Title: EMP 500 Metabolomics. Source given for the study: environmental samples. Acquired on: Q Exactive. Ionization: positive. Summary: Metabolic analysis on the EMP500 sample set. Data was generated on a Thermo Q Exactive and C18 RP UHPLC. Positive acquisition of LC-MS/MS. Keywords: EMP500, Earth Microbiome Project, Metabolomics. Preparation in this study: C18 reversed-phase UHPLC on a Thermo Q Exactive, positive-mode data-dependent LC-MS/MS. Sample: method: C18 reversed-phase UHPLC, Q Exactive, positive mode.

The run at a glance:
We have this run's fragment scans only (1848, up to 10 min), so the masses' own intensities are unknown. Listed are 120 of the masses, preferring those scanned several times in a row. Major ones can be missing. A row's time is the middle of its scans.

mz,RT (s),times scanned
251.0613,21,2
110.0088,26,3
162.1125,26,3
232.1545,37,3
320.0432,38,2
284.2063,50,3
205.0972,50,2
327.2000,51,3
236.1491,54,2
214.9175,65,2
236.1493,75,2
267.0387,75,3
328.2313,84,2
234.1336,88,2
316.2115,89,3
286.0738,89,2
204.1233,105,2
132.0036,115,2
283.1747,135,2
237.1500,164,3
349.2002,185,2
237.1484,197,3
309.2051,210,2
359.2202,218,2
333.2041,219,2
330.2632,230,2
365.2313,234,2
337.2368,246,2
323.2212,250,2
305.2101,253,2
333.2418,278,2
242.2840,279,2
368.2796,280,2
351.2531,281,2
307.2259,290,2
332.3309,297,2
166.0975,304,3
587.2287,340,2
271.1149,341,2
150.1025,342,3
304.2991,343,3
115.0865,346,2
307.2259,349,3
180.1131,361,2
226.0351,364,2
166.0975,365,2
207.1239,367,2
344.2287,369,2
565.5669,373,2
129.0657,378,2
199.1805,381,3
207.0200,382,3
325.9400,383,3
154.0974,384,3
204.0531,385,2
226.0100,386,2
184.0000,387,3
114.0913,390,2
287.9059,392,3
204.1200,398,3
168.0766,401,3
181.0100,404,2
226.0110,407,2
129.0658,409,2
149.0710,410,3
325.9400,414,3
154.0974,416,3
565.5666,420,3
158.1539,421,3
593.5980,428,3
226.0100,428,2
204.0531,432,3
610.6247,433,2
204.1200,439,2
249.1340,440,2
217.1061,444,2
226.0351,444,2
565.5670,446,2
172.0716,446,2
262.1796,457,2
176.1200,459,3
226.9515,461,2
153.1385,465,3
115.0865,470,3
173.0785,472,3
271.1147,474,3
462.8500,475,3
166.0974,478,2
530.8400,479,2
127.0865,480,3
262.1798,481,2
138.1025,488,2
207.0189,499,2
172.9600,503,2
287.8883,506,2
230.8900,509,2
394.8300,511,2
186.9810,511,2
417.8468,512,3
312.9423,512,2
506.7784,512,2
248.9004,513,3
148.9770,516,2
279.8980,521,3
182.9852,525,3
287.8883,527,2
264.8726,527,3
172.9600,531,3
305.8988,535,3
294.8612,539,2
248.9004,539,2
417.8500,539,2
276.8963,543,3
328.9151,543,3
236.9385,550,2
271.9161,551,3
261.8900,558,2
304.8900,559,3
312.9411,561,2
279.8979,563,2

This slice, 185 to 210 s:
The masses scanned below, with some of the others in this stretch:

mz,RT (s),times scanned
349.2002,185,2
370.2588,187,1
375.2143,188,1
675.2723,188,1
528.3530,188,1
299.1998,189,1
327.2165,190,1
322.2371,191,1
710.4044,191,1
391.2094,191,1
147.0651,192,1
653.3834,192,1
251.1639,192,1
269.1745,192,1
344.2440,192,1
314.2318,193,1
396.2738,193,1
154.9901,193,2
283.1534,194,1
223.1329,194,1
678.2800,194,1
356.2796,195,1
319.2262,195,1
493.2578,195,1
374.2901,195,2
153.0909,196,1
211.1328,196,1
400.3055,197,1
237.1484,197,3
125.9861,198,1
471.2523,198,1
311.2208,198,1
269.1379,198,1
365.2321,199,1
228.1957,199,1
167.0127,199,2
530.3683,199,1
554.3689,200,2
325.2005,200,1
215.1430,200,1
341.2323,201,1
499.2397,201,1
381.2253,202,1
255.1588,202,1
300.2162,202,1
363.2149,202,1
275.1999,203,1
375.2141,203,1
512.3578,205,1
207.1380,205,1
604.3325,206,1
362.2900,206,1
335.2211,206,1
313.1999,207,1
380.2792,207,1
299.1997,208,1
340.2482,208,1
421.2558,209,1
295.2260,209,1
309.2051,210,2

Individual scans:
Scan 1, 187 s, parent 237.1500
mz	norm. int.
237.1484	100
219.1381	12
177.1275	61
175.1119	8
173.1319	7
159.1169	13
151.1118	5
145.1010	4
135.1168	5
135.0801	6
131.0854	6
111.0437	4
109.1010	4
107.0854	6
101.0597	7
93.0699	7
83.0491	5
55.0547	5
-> Ion formula C14H21O3+; adduct and structure open. (p = 1.00).
Peaks:
55.0547: C4H7+
83.0491: C5H7O+
93.0699: C7H9+
101.0597: C5H9O2+
107.0854: C8H11+
109.1010: C8H13+
111.0437: C6H7O2+
131.0854: C10H11+
135.0801: C9H11O+
135.1168: C10H15+
145.1010: C11H13+ (loss of C3H8O3)
151.1118: C10H15O+ (loss of C4H6O2)
159.1169: C12H15+ (loss of C2H6O3)
173.1319: C13H17+ (loss of CH2O2 + H2O)
175.1119: C12H15O+ (loss of C2H6O2)
177.1275: C12H17O+ (loss of C2H4O2)
219.1381: C14H19O2+ (loss of H2O)
237.1484: C14H21O3+ (precursor)

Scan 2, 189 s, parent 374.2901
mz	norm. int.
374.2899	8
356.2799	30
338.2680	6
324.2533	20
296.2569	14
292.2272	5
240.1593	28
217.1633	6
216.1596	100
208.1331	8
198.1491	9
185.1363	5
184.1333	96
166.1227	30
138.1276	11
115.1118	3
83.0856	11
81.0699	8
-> Likely formula C20H39NO5 ([M+H]+, ion C20H40NO5+). (p = 0.93).
Peaks:
81.0699: C6H9+
83.0856: C6H11+
138.1276: C9H16N+
166.1227: C10H16NO+
184.1333: C10H18NO2+
198.1491: C11H20NO2+
216.1596: C11H22NO3+
292.2272: C18H30NO2+
296.2569: C18H34NO2+ (loss of C2H6O3)
324.2533: C19H34NO3+
338.2680: C20H36NO3+ (loss of 2 H2O)
356.2799: C20H38NO4+ (loss of H2O)
374.2899: C20H40NO5+ (precursor)

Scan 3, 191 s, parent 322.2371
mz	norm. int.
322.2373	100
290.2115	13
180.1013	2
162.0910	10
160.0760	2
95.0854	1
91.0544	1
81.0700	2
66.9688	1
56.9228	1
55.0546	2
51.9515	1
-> Ion formula probably C19H32NO3+. (p = 0.85).
Peaks:
55.0546: C4H7+
81.0700: C6H9+
91.0544: C7H7+
95.0854: C7H11+
160.0760: C10H10NO+
162.0910: C10H12NO+
180.1013: C10H14NO2+
290.2115: C18H28NO2+ (loss of CH4O)
322.2373: C19H32NO3+ (precursor)

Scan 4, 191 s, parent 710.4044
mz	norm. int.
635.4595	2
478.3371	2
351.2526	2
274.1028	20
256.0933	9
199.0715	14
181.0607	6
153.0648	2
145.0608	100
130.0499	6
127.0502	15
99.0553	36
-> Low-mass fragments fit 130.0499 C5H8NO3+, 99.0553 C4H7N2O+.

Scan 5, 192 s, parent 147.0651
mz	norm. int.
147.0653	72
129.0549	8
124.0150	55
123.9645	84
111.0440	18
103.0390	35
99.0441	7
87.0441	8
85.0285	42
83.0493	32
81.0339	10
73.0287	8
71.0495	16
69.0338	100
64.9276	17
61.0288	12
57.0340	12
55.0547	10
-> Ion formula C6H11O4+; adduct and structure open. (p = 1.00).
Possible structures (probability):
0.21 Isosorbide, OC1COC2C(O)COC12 as [M+H]+
0.08 1,5-anhydro-glucitol, OCC1OCC(O)C(O)C1O as [M+H-H2O]+
0.07 Arabino-2-deoxyhexose, OCC1OC(O)CC(O)C1O as [M+H-H2O]+
0.05 2-[(1R)-1,2-dihydroxyethyl]oxolane-3,4-diol, OCC(O)C1OCC(O)C1O as [M+H-H2O]+
0.03 5-[(1R)-1,2-dihydroxyethyl]oxolane-2,4-diol, OCC(O)C1OC(O)CC1O as [M+H-H2O]+
0.56 something else
Peaks:
55.0547: C4H7+ (loss of C2H4O4)
57.0340: C3H5O+ (loss of C3H6O3)
61.0288: C2H5O2+ (loss of C4H6O2)
69.0338: C4H5O+ (loss of C2H6O3)
71.0495: C4H7O+ (loss of C2H4O3)
73.0287: C3H5O2+ (loss of C3H6O2)
81.0339: C5H5O+
83.0493: C5H7O+ (loss of CH2O2 + H2O)
85.0285: C4H5O2+ (loss of C2H6O2)
87.0441: C4H7O2+ (loss of C2H4O2)
99.0441: C5H7O2+ (loss of CH4O2)
103.0390: C4H7O3+ (loss of C2H4O)
111.0440: C6H7O2+ (loss of 2 H2O)
129.0549: C6H9O3+ (loss of H2O)
147.0653: C6H11O4+ (precursor)

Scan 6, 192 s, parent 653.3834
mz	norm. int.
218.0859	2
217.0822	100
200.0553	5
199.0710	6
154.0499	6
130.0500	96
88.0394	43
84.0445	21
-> Low-mass fragments fit 130.0500 C5H8NO3+, 88.0394 C3H6NO2+, 84.0445 C4H6NO+. Often a marker: 84.0445 (glutamate or glutamine fragment); isomers are possible.

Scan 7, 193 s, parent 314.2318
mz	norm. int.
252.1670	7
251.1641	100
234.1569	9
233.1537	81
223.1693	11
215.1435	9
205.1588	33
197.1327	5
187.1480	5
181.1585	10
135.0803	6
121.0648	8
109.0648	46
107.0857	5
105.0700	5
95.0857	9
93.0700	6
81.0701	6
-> Likely formula C17H28O4 ([M+NH4]+, ion C17H32NO4+). (p = 0.76).
Peaks:
81.0701: C6H9+
93.0700: C7H9+
95.0857: C7H11+
105.0700: C8H9+
107.0857: C8H11+
109.0648: C7H9O+
121.0648: C8H9O+
135.0803: C9H11O+
181.1585: C12H21O+
187.1480: C14H19+
197.1327: C15H17+
205.1588: C14H21O+
215.1435: C15H19O+
223.1693: C14H23O2+ (loss of C3H9NO2)
233.1537: C15H21O2+
251.1641: C15H23O3+

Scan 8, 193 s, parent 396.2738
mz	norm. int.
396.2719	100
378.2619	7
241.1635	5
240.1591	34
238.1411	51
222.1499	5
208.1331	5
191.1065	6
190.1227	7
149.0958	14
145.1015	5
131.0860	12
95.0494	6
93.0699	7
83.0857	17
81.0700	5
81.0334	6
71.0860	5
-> Elutes with scan 2, and the two masses fit one molecule, C20H39NO5, as [M+H]+ there and [M+Na]+ here. From this scan alone: Ion formula probably C22H38NO5+. (p = 0.83).
Peaks:
71.0860: C5H11+
81.0334: C5H5O+
81.0700: C6H9+
83.0857: C6H11+
93.0699: C7H9+
95.0494: C6H7O+
131.0860: C10H11+
145.1015: C11H13+
149.0958: C10H13O+
190.1227: C12H16NO+
191.1065: C12H15O2+
208.1331: C12H18NO2+
222.1499: C13H20NO2+
240.1591: C13H22NO3+
378.2619: C22H36NO4+ (loss of H2O)
396.2719: C22H38NO5+ (precursor)

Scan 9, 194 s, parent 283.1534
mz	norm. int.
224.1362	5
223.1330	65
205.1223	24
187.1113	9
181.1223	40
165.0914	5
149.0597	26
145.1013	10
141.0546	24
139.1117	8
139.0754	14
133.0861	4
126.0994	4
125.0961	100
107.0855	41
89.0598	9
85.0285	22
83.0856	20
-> Likely formula C15H22O5 ([M+H]+, ion C15H23O5+). (p = 0.89).
Peaks:
83.0856: C6H11+
85.0285: C4H5O2+
89.0598: C4H9O2+
107.0855: C8H11+
125.0961: C8H13O+
133.0861: C6H13O3+
139.0754: C8H11O2+
139.1117: C9H15O+
141.0546: C7H9O3+
145.1013: C11H13+
149.0597: C9H9O2+
165.0914: C10H13O2+
181.1223: C11H17O2+
187.1113: C13H15O+
205.1223: C13H17O2+ (loss of C2H6O3)
223.1330: C13H19O3+ (loss of C2H4O2)

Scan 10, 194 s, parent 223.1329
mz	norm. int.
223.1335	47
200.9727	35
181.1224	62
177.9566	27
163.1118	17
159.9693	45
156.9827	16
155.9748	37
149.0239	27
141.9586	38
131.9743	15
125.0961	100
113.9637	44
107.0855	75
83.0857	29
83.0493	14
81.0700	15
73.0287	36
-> Likely formula C13H18O3 ([M+H]+, ion C13H19O3+). (p = 0.75).
Peaks:
73.0287: C3H5O2+
81.0700: C6H9+
83.0493: C5H7O+
83.0857: C6H11+
107.0855: C8H11+
125.0961: C8H13O+ (loss of C5H6O2)
163.1118: C11H15O+ (loss of C2H4O2)
181.1224: C11H17O2+ (loss of C2H2O)
223.1335: C13H19O3+ (precursor)

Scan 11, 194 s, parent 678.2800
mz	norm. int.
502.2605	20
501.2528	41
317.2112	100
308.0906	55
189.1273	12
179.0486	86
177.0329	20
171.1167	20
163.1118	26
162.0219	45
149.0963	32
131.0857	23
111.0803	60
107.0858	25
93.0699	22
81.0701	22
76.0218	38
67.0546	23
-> Low-mass fragments fit 171.1167 C13H15+, 131.0857 C10H11+, 107.0858 C8H11+, 93.0699 C7H9+, 81.0701 C6H9+, 67.0546 C5H7+.

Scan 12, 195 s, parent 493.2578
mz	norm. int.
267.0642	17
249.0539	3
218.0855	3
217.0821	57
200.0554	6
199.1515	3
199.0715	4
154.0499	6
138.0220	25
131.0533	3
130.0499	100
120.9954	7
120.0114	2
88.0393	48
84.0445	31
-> Ion formula probably C25H42NaO6S+. This ion alone may not settle the call. Much of the strong signal is not assigned to this ion.

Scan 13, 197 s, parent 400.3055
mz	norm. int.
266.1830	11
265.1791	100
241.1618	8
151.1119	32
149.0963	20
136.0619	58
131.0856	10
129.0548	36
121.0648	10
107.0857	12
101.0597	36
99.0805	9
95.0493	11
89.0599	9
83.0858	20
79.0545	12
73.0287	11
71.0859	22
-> Ion formula probably C22H42NO5+. (p = 0.68).
Peaks:
71.0859: C5H11+
73.0287: C3H5O2+
79.0545: C6H7+
83.0858: C6H11+
95.0493: C6H7O+
99.0805: C6H11O+
101.0597: C5H9O2+
107.0857: C8H11+
121.0648: C8H9O+
129.0548: C6H9O3+
131.0856: C10H11+
149.0963: C10H13O+
151.1119: C10H15O+

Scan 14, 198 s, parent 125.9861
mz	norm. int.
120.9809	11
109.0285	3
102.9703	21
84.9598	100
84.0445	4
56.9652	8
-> Likely calcium adduct ion: CaC3H4NO2+. (p = 0.65)

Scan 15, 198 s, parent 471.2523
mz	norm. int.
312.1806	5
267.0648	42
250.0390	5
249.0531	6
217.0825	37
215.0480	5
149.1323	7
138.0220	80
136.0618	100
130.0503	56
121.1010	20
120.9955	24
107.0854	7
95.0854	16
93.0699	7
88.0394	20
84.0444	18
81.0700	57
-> Likely formula C23H38N2O6S ([M+H]+, ion C23H39N2O6S+). (p = 0.98). Class: Prenol lipids.
Peaks:
81.0700: C6H9+
84.0444: C4H6NO+
88.0394: C3H6NO2+
93.0699: C7H9+
95.0854: C7H11+
107.0854: C8H11+
120.9955: C3H5O3S+
121.1010: C9H13+
130.0503: C5H8NO3+
138.0220: C3H8NO3S+
149.1323: C11H17+
217.0825: C8H13N2O5+
250.0390: C8H12NO6S+
267.0648: C8H15N2O6S+
312.1806: C16H26NO5+

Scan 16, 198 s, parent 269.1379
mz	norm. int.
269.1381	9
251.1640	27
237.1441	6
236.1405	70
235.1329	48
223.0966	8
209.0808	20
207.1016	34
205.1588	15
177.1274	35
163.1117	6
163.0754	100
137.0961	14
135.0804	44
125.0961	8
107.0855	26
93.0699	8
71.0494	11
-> Likely formula C14H20O5 ([M+H]+, ion C14H21O5+). (p = 0.81).
Peaks:
71.0494: C4H7O+
93.0699: C7H9+
107.0855: C8H11+
125.0961: C8H13O+
135.0804: C9H11O+
137.0961: C9H13O+
163.0754: C10H11O2+
163.1117: C11H15O+
177.1274: C12H17O+ (loss of C2H4O4)
207.1016: C12H15O3+ (loss of C2H6O2)
209.0808: C11H13O4+ (loss of C3H8O)
223.0966: C12H15O4+ (loss of C2H6O)
269.1381: C14H21O5+ (precursor)

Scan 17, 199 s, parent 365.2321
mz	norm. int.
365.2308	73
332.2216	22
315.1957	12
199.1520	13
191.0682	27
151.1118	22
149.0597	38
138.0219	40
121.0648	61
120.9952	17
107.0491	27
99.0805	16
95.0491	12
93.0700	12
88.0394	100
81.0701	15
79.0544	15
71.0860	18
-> Ion formula probably C21H33O5+. (p = 0.83).
Peaks:
71.0860: C5H11+
79.0544: C6H7+
81.0701: C6H9+
93.0700: C7H9+
95.0491: C6H7O+
99.0805: C6H11O+
107.0491: C7H7O+
121.0648: C8H9O+
149.0597: C9H9O2+
151.1118: C10H15O+
315.1957: C20H27O3+
365.2308: C21H33O5+ (precursor)

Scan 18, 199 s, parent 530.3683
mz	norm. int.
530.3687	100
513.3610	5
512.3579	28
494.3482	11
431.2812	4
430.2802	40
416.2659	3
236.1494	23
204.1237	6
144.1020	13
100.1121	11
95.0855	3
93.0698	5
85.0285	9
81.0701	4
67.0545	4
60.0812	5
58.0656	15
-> Likely formula C28H51NO8 ([M+H]+, ion C28H52NO8+). (p = 0.91).
Peaks:
58.0656: C3H8N+
60.0812: C3H10N+
67.0545: C5H7+
81.0701: C6H9+
85.0285: C4H5O2+
93.0698: C7H9+
95.0855: C7H11+
100.1121: C6H14N+
144.1020: C7H14NO2+
204.1237: C9H18NO4+
236.1494: C10H22NO5+
416.2659: C21H38NO7+
430.2802: C22H40NO7+
494.3482: C28H48NO6+ (loss of 2 H2O)
512.3579: C28H50NO7+ (loss of H2O)
530.3687: C28H52NO8+ (precursor)

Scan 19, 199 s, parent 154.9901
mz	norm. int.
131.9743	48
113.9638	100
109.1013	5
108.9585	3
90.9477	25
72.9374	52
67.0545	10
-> Reads as inorganic or metal-containing ion. (p = 0.80)

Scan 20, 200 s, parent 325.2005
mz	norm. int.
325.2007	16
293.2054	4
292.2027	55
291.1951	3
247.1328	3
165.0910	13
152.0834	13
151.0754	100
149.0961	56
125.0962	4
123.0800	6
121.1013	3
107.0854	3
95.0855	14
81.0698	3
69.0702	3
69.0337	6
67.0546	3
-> Ion formula probably C18H29O5+. (p = 0.65).
Peaks:
69.0337: C4H5O+
95.0855: C7H11+
123.0800: C8H11O+
125.0962: C8H13O+
149.0961: C10H13O+
151.0754: C9H11O2+
152.0834: C9H12O2+•
165.0910: C10H13O2+
325.2007: C18H29O5+ (precursor)

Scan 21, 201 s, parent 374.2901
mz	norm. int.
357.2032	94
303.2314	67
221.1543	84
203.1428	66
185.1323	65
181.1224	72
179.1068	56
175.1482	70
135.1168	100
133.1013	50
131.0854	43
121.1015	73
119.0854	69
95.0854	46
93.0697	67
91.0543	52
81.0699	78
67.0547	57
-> Likely formula C20H36O5 ([M+NH4]+, ion C20H40NO5+). (p = 0.85).
Possible structures for C20H36O5 [M+NH4]+ (probability):
0.19 PGF1alpha (LMFA03010137), CCCCCC(O)C=CC1C(O)CC(O)C1CCCCCCC(=O)O
0.81 something else
Peaks:
67.0547: C5H7+
81.0699: C6H9+
91.0543: C7H7+
93.0697: C7H9+
95.0854: C7H11+
119.0854: C9H11+
121.1015: C9H13+
131.0854: C10H11+
133.1013: C10H13+
135.1168: C10H15+
175.1482: C13H19+
179.1068: C11H15O2+
181.1224: C11H17O2+
185.1323: C14H17+
203.1428: C14H19O+
303.2314: C20H31O2+

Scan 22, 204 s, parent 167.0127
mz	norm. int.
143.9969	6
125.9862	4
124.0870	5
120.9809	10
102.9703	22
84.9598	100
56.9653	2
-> Reads as inorganic or metal-containing ion. (p = 0.80)

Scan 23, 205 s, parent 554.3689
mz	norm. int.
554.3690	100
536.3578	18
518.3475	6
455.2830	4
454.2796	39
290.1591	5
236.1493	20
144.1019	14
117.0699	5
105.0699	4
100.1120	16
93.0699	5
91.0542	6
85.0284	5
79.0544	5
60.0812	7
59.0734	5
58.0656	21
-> Likely formula C30H51NO8 ([M+H]+, ion C30H52NO8+). (p = 0.79).
Peaks:
58.0656: C3H8N+
60.0812: C3H10N+
79.0544: C6H7+
85.0284: C4H5O2+
91.0542: C7H7+
93.0699: C7H9+
100.1120: C6H14N+
105.0699: C8H9+
117.0699: C9H9+
144.1019: C7H14NO2+
236.1493: C10H22NO5+
290.1591: C13H24NO6+
454.2796: C24H40NO7+
518.3475: C30H48NO6+ (loss of 2 H2O)
536.3578: C30H50NO7+ (loss of H2O)
554.3690: C30H52NO8+ (precursor)

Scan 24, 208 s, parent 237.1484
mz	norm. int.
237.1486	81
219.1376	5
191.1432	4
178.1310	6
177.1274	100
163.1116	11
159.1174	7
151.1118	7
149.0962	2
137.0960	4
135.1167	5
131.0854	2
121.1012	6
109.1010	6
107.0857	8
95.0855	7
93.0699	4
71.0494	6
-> Ion formula C14H21O3+; adduct and structure open. (p = 1.00).
Peaks:
71.0494: C4H7O+
93.0699: C7H9+
95.0855: C7H11+
107.0857: C8H11+
109.1010: C8H13+
121.1012: C9H13+
135.1167: C10H15+
137.0960: C9H13O+
151.1118: C10H15O+ (loss of C4H6O2)
159.1174: C12H15+ (loss of C2H6O3)
163.1116: C11H15O+ (loss of C3H6O2)
177.1274: C12H17O+ (loss of C2H4O2)
191.1432: C13H19O+ (loss of CH2O2)
219.1376: C14H19O2+ (loss of H2O)
237.1486: C14H21O3+ (precursor)

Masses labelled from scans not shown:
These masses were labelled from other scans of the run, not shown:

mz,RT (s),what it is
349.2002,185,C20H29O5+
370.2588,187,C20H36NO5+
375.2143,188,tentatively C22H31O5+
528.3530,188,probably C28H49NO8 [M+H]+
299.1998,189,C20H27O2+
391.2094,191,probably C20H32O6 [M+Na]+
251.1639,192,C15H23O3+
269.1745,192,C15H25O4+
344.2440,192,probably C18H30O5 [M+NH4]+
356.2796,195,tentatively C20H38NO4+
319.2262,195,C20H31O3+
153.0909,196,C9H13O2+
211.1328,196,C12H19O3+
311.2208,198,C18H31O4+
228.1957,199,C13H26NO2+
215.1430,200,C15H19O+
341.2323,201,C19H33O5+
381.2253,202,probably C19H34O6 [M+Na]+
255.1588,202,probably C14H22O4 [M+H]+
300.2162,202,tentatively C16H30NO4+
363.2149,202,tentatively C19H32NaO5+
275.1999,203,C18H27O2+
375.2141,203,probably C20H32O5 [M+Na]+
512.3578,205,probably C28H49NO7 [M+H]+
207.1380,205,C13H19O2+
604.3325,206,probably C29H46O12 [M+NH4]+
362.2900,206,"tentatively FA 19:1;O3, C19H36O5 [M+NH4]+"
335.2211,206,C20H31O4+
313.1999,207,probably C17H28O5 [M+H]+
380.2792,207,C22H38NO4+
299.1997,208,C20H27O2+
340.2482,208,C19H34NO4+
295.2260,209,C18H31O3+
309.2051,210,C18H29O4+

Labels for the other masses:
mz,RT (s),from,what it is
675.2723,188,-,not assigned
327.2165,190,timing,probably [M+H]+ of the molecule that gives 344.2440 (C18H30O5)
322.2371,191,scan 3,tentatively C19H32NO3+
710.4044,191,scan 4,not assigned
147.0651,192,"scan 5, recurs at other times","C6H11O4+ (perhaps background, or a peak's tail)"
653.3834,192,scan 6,not assigned
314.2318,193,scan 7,probably C17H28O4 [M+NH4]+
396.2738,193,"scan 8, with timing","tentatively C22H38NO5+, though it may just be [M+Na]+ of the molecule that gives 374.2901 (C20H39NO5)"
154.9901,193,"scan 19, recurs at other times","probably an inorganic or metal-containing ion (perhaps background, or a peak's tail)"
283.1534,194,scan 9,probably C15H22O5 [M+H]+
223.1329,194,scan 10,probably C13H18O3 [M+H]+
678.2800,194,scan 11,not assigned
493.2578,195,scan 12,tentatively C25H42NaO6S+ (the spectrum may be mixed)
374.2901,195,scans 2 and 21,probably C20H39NO5 [M+H]+
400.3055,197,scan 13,tentatively C22H42NO5+
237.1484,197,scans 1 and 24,C14H21O3+
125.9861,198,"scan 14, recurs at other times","probably a calcium adduct ion (perhaps background, or a peak's tail)"
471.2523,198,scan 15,probably C23H38N2O6S [M+H]+
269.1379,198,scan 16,probably C14H20O5 [M+H]+
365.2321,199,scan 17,tentatively C21H33O5+
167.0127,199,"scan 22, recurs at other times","probably an inorganic or metal-containing ion (perhaps background, or a peak's tail)"
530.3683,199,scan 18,probably C28H51NO8 [M+H]+
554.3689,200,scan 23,probably C30H51NO8 [M+H]+
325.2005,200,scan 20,tentatively C18H29O5+
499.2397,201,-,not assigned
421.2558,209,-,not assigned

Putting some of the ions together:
- At 192 s, 2 masses probably come from one molecule, C18H30O5: 344.2440 [M+NH4]+ and 327.2165 [M+H]+.